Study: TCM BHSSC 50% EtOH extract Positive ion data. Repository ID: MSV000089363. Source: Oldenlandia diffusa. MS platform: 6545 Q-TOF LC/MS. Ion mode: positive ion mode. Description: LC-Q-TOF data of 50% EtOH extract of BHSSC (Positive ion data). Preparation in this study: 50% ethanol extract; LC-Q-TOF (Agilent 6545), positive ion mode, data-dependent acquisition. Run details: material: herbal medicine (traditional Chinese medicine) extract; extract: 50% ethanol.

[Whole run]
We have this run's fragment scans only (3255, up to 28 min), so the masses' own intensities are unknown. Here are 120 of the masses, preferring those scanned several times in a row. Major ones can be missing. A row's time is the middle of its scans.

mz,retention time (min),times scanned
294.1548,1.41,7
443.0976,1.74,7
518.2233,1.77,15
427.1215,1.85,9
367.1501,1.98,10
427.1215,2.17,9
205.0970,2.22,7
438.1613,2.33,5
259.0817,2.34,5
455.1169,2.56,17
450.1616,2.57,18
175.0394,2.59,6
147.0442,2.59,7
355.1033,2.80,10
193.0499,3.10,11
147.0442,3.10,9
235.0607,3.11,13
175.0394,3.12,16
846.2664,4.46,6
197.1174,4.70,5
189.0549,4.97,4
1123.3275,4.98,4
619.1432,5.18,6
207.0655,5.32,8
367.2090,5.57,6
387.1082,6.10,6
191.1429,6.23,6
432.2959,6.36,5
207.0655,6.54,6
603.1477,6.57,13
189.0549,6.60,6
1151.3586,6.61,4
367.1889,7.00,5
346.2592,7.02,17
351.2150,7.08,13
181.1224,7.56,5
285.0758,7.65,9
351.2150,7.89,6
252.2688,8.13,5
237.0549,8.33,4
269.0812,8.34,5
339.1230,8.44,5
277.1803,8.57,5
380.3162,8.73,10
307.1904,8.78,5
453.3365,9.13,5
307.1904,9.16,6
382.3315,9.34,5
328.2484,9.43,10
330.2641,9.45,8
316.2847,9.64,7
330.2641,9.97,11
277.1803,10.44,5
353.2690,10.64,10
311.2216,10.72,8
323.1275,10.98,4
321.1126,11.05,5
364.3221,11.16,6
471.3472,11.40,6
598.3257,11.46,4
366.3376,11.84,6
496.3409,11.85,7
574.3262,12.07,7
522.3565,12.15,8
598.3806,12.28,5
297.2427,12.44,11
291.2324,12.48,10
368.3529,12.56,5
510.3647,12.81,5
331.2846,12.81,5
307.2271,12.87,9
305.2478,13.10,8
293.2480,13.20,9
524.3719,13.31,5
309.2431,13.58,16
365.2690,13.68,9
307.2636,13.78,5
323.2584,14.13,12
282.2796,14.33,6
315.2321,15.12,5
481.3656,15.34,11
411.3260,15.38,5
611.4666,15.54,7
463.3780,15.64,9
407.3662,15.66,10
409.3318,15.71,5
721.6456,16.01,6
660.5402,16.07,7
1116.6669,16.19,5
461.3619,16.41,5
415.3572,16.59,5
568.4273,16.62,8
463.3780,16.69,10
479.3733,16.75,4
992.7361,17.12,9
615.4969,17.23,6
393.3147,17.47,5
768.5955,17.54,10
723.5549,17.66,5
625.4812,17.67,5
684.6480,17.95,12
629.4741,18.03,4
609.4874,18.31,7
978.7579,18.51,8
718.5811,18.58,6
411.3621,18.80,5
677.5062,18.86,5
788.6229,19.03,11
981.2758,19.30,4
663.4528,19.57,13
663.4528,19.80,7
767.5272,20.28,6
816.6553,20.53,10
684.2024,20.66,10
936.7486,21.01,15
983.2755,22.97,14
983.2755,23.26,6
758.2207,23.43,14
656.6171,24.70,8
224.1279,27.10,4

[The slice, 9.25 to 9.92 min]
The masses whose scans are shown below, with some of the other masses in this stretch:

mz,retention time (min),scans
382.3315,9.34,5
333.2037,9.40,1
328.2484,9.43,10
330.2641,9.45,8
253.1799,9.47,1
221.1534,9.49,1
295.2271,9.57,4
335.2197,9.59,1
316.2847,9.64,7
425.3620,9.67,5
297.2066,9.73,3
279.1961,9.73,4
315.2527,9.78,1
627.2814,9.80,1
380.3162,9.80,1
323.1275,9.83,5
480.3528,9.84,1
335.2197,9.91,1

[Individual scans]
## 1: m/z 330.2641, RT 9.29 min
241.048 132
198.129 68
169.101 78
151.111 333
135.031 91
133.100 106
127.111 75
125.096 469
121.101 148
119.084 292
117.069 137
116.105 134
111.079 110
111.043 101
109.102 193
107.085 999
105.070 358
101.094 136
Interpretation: The ion is C18H36NO4+.
Fragment ions: 169.101 = C13H13+; 151.111 = C10H15O+; 127.111 = C8H15O+; 125.096 = C8H13O+; 119.084 = C9H11+; 117.069 = C9H9+; 111.079 = C7H11O+; 109.102 = C8H13+; 107.085 = C8H11+; 105.070 = C8H9+

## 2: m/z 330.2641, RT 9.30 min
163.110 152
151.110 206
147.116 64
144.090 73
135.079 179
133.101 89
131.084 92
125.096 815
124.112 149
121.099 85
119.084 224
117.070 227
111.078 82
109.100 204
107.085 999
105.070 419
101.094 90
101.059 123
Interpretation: The ion is C18H36NO4+.
Fragment ions: 163.110 = C11H15O+; 147.116 = C11H15+; 125.096 = C8H13O+; 119.084 = C9H11+; 117.070 = C9H9+; 109.100 = C8H13+; 107.085 = C8H11+; 105.070 = C8H9+; 101.059 = C5H9O2+

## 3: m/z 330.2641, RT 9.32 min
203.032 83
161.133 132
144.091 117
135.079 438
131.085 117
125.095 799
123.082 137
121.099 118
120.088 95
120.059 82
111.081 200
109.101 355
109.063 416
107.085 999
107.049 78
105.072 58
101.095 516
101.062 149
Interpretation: The ion is C18H36NO4+.
Fragment ions: 161.133 = C12H17+; 131.085 = C10H11+; 125.095 = C8H13O+; 111.081 = C7H11O+; 109.101 = C8H13+; 107.085 = C8H11+; 107.049 = C7H7O+; 101.095 = C6H13O+

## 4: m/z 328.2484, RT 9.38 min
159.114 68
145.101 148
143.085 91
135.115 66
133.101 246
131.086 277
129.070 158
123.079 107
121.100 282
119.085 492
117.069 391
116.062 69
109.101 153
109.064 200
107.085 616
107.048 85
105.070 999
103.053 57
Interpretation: Ion C18H34NO4+, likely [M+NH4]+ of C18H30O4; structure open.
Fragment ions: 145.101 = C11H13+; 143.085 = C11H11+; 131.086 = C10H11+; 129.070 = C10H9+; 123.079 = C8H11O+; 119.085 = C9H11+; 117.069 = C9H9+; 109.101 = C8H13+; 109.064 = C7H9O+; 107.085 = C8H11+; 107.048 = C7H7O+; 105.070 = C8H9+

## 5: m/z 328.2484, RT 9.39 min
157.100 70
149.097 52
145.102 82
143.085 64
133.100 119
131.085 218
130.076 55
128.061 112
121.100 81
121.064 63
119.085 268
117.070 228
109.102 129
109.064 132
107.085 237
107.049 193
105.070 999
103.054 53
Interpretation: Ion C18H34NO4+, likely [M+NH4]+ of C18H30O4; structure open.
Fragment ions: 157.100 = C12H13+; 145.102 = C11H13+; 143.085 = C11H11+; 131.085 = C10H11+; 128.061 = C10H8+•; 121.064 = C8H9O+; 119.085 = C9H11+; 117.070 = C9H9+; 109.102 = C8H13+; 109.064 = C7H9O+; 107.085 = C8H11+; 107.049 = C7H7O+; 105.070 = C8H9+; 103.054 = C8H7+

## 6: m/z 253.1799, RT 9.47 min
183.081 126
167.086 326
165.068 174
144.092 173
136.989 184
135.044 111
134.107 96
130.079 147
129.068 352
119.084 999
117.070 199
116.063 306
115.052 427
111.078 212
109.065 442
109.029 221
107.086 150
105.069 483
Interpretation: The ion is C15H25O3+.

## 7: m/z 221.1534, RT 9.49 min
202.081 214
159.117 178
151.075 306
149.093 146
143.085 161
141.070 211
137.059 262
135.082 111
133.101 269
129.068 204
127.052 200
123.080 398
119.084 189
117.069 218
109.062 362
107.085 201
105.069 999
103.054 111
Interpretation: The ion is C14H21O2+.
Fragment ions: 159.117 = C12H15+; 151.075 = C9H11O2+; 143.085 = C11H11+; 141.070 = C11H9+; 137.059 = C8H9O2+; 123.080 = C8H11O+; 117.069 = C9H9+; 107.085 = C8H11+; 105.069 = C8H9+; 103.054 = C8H7+

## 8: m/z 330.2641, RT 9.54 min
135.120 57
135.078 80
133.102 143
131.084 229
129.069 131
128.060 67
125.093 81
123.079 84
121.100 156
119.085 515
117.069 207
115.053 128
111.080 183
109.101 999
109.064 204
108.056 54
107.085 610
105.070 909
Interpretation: Ion C18H36NO4+, likely [M+NH4]+ of C18H32O4; structure open.
Fragment ions: 131.084 = C10H11+; 129.069 = C10H9+; 123.079 = C8H11O+; 119.085 = C9H11+; 117.069 = C9H9+; 115.053 = C9H7+; 111.080 = C7H11O+; 109.101 = C8H13+; 109.064 = C7H9O+; 107.085 = C8H11+; 105.070 = C8H9+

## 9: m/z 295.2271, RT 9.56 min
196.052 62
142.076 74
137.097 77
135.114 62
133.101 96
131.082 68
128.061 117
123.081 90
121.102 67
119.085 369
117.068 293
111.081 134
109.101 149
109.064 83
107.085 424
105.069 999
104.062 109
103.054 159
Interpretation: Ion C18H31O3+, likely [M+H]+ of C18H30O3; structure open.
Fragment ions: 128.061 = C10H8+•; 123.081 = C8H11O+; 119.085 = C9H11+; 117.068 = C9H9+; 111.081 = C7H11O+; 109.101 = C8H13+; 109.064 = C7H9O+; 107.085 = C8H11+; 105.069 = C8H9+; 104.062 = C8H8+•; 103.054 = C8H7+

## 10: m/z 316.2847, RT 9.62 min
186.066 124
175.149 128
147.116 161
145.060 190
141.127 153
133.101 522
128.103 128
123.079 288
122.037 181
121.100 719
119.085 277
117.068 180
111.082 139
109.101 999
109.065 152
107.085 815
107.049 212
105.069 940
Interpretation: The ion is C18H38NO3+.
Fragment ions: 147.116 = C11H15+; 141.127 = C9H17O+; 123.079 = C8H11O+; 119.085 = C9H11+; 109.101 = C8H13+; 109.065 = C7H9O+; 107.085 = C8H11+; 107.049 = C7H7O+; 105.069 = C8H9+

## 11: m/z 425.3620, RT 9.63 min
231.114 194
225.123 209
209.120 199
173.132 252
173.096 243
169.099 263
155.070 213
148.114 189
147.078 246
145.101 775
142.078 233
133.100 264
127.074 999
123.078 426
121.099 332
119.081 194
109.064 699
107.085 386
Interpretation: Ion formula probably C26H49O4+.
Possible structures for C26H48O4 [M+H]+ (probability): DINCH, CC(C)CCCCCCOC(=O)C1CCCCC1C(=O)OCCCCCCC(C)C, p=0.25; something else, p=0.75
Fragment ions: 173.132 = C13H17+; 173.096 = C12H13O+; 155.070 = C8H11O3+; 145.101 = C11H13+; 142.078 = C11H10+•; 127.074 = C7H11O2+; 109.064 = C7H9O+; 107.085 = C8H11+

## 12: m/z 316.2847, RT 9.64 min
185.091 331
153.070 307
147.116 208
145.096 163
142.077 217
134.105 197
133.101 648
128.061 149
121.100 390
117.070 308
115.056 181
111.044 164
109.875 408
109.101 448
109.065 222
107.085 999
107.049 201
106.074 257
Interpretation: Ion formula probably C18H38NO3+.
Fragment ions: 147.116 = C11H15+; 117.070 = C9H9+; 111.044 = C6H7O2+; 109.101 = C8H13+; 109.065 = C7H9O+; 107.085 = C8H11+; 107.049 = C7H7O+

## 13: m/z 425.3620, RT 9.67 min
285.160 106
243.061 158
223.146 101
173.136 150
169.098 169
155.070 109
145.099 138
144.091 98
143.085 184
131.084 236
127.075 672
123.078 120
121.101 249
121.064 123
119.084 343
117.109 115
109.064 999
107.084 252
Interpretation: Ion formula probably C26H49O4+.
Possible structures for C26H48O4 [M+H]+ (probability): DINCH, CC(C)CCCCCCOC(=O)C1CCCCC1C(=O)OCCCCCCC(C)C, p=0.25; dinonyl cyclohexane-1,2-dicarboxylate, CCCCCCCCCOC(=O)C1CCCCC1C(=O)OCCCCCCCCC, p=0.05; something else, p=0.70
Fragment ions: 155.070 = C8H11O3+; 143.085 = C11H11+; 127.075 = C7H11O2+; 121.064 = C8H9O+; 119.084 = C9H11+; 109.064 = C7H9O+

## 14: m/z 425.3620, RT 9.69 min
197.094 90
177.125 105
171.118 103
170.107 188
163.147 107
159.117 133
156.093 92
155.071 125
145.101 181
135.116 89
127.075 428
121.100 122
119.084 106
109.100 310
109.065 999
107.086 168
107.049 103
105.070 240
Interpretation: Ion C26H49O4+, likely [M+H]+ of C26H48O4; structure open.
Possible structures for C26H48O4 [M+H]+ (probability): DINCH, CC(C)CCCCCCOC(=O)C1CCCCC1C(=O)OCCCCCCC(C)C, p=0.34; dinonyl cyclohexane-1,2-dicarboxylate, CCCCCCCCCOC(=O)C1CCCCC1C(=O)OCCCCCCCCC, p=0.03; something else, p=0.63
Fragment ions: 170.107 = C13H14+•; 163.147 = C12H19+; 145.101 = C11H13+; 135.116 = C10H15+; 127.075 = C7H11O2+; 119.084 = C9H11+; 109.100 = C8H13+; 109.065 = C7H9O+; 107.086 = C8H11+; 107.049 = C7H7O+; 105.070 = C8H9+

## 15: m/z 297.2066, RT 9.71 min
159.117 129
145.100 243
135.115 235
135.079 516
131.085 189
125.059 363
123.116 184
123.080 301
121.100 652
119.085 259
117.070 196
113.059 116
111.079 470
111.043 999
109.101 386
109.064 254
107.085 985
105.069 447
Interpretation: Ion C17H29O4+, likely [M+H]+ of C17H28O4; structure open.
Fragment ions: 145.100 = C11H13+; 135.115 = C10H15+; 131.085 = C10H11+; 125.059 = C7H9O2+; 123.116 = C9H15+; 123.080 = C8H11O+; 119.085 = C9H11+; 113.059 = C6H9O2+; 111.079 = C7H11O+; 111.043 = C6H7O2+; 109.101 = C8H13+; 109.064 = C7H9O+; 107.085 = C8H11+; 105.069 = C8H9+

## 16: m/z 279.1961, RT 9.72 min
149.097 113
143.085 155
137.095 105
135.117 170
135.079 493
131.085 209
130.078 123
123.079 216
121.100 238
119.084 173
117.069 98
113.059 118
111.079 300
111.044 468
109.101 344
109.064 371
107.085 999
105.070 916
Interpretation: Comes out with scan 15, and the two masses fit one molecule, C17H28O4, as [M+H]+ there and [M+H-H2O]+ here. So this ion is probably C17H27O3+.
Fragment ions: 143.085 = C11H11+; 137.095 = C9H13O+; 135.117 = C10H15+; 135.079 = C9H11O+; 131.085 = C10H11+; 130.078 = C10H10+•; 123.079 = C8H11O+; 119.084 = C9H11+; 117.069 = C9H9+; 113.059 = C6H9O2+; 111.079 = C7H11O+; 111.044 = C6H7O2+; 109.101 = C8H13+; 109.064 = C7H9O+; 107.085 = C8H11+; 105.070 = C8H9+

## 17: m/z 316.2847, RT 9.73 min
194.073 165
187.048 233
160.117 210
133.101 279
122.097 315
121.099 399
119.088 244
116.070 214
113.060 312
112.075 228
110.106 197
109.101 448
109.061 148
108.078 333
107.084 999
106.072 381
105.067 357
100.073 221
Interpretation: Ion formula probably C18H38NO3+. Much of the strong signal is not assigned to this ion.

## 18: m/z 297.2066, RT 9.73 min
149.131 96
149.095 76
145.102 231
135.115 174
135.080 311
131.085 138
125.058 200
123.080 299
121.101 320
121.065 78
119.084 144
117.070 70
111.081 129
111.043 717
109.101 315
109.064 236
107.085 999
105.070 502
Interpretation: Ion C17H29O4+, likely [M+H]+ of C17H28O4; structure open.
Fragment ions: 149.131 = C11H17+; 149.095 = C10H13O+; 145.102 = C11H13+; 135.080 = C9H11O+; 131.085 = C10H11+; 123.080 = C8H11O+; 121.065 = C8H9O+; 119.084 = C9H11+; 117.070 = C9H9+; 111.081 = C7H11O+; 111.043 = C6H7O2+; 109.101 = C8H13+; 109.064 = C7H9O+; 107.085 = C8H11+; 105.070 = C8H9+

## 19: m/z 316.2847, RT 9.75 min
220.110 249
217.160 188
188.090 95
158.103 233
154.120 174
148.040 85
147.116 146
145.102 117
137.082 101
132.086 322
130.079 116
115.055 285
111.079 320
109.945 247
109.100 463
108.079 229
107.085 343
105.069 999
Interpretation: The ion is C18H38NO3+.

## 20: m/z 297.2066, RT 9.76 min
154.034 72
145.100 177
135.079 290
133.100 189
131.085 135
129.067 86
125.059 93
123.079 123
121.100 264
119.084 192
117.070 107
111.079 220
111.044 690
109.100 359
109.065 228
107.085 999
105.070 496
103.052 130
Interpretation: Ion C17H29O4+, likely [M+H]+ of C17H28O4; structure open.
Fragment ions: 145.100 = C11H13+; 131.085 = C10H11+; 125.059 = C7H9O2+; 119.084 = C9H11+; 117.070 = C9H9+; 111.079 = C7H11O+; 111.044 = C6H7O2+; 109.100 = C8H13+; 109.065 = C7H9O+; 107.085 = C8H11+; 105.070 = C8H9+

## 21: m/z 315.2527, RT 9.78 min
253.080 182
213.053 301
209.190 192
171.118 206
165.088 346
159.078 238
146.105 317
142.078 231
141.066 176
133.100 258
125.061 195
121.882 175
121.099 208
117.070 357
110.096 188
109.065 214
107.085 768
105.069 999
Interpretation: Ion C18H35O4+, likely [M+H]+ of C18H34O4; structure open.

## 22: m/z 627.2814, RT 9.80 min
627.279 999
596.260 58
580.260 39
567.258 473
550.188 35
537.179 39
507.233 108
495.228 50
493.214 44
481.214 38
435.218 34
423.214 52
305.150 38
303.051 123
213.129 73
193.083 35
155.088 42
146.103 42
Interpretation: Ion formula probably C35H39N4O7+.
Possible structures for C35H38N4O7 [M+H]+ (probability): CCC1c2cc3[nH]c4c(c3C)C(=O)C(O)(C(=O)OC)c4c3nc(cc4[nH]c(cc(n2)C1C)c(C(C)=O)c4C)C(C)C3CCC(=O)O, p=0.10; something else, p=0.90
Fragment ions: 627.279 = precursor; 596.260 = C34H36N4O6+•; 567.258 = C33H35N4O5+; 507.233 = C30H35O7+; 495.228 = C31H31N2O4+; 305.150 = C16H21N2O4+

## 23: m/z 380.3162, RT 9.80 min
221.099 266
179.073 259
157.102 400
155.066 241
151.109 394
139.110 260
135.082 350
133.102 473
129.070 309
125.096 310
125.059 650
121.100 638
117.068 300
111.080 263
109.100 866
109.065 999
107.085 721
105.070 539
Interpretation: The ion is C23H42NO3+.
Fragment ions: 129.070 = C10H9+; 125.096 = C8H13O+; 125.059 = C7H9O2+; 111.080 = C7H11O+; 109.100 = C8H13+; 109.065 = C7H9O+; 107.085 = C8H11+; 105.070 = C8H9+

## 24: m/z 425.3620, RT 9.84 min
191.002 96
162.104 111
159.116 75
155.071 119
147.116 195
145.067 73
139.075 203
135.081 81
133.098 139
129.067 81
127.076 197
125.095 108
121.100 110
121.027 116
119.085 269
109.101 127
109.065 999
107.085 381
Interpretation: Ion formula probably C26H49O4+.
Possible structures for C26H48O4 [M+H]+ (probability): DINCH, CC(C)CCCCCCOC(=O)C1CCCCC1C(=O)OCCCCCCC(C)C, p=0.20; something else, p=0.80
Fragment ions: 162.104 = C11H14O+•; 159.116 = C12H15+; 147.116 = C11H15+; 139.075 = C8H11O2+; 127.076 = C7H11O2+; 125.095 = C8H13O+; 121.027 = C7H5O2+; 119.085 = C9H11+; 109.101 = C8H13+; 109.065 = C7H9O+; 107.085 = C8H11+

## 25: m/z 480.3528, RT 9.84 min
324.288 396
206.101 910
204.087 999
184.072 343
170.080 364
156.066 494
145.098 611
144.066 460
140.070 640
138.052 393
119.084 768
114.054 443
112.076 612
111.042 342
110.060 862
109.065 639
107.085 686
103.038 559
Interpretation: Low-mass fragments fit 156.066 C7H10NO3+, 144.066 C6H10NO3+, 114.054 C5H8NO2+, 112.076 C6H10NO+, 110.060 C6H8NO+, 109.065 C7H9O+, 107.085 C8H11+, 103.038 C4H7O3+.

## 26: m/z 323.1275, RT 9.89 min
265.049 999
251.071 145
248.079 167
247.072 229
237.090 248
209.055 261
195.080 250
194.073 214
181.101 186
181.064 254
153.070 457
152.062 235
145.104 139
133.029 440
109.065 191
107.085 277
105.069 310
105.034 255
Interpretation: Ion formula probably C20H19O4+.
Fragment ions: 265.049 = C16H9O4+; 251.071 = C16H11O3+; 237.090 = C16H13O2+; 195.080 = C14H11O+; 194.073 = C14H10O+•; 181.101 = C14H13+; 181.064 = C13H9O+; 153.070 = C12H9+; 152.062 = C12H8+•; 133.029 = C8H5O2+; 109.065 = C7H9O+; 107.085 = C8H11+; 105.069 = C8H9+; 105.034 = C7H5O+

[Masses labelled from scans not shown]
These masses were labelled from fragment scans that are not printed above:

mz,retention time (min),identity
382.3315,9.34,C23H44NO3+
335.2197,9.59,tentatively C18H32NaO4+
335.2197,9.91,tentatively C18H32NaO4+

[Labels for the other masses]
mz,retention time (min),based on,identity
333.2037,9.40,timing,probably [M+Na]+ of the molecule that gives 328.2484 (C18H30O4)
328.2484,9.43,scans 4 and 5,probably C18H30O4 [M+NH4]+
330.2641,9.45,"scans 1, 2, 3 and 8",probably C18H32O4 [M+NH4]+
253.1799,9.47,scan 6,probably C15H25O3+
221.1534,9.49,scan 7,C14H21O2+
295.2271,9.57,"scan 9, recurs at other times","probably C18H30O3 [M+H]+ (perhaps background, or a peak's tail)"
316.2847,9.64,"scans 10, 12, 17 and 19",C18H38NO3+
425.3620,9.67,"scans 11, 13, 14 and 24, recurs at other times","probably C26H48O4 [M+H]+ (perhaps background, or a peak's tail)"
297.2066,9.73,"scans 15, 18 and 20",probably C17H28O4 [M+H]+
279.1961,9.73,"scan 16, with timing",probably [M+H-H2O]+ of the molecule that gives 297.2066 (C17H28O4)
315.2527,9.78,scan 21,probably C18H34O4 [M+H]+
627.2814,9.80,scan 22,tentatively C35H39N4O7+
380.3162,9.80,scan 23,C23H42NO3+
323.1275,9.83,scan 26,tentatively C20H19O4+
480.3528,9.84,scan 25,unknown

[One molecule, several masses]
- At 9.43 min, 2 masses probably come from one molecule, C18H30O4: 328.2484 [M+NH4]+ and 333.2037 [M+Na]+.
- At 9.73 min, 2 masses probably come from one molecule, C17H28O4: 297.2066 [M+H]+ and 279.1961 [M+H-H2O]+.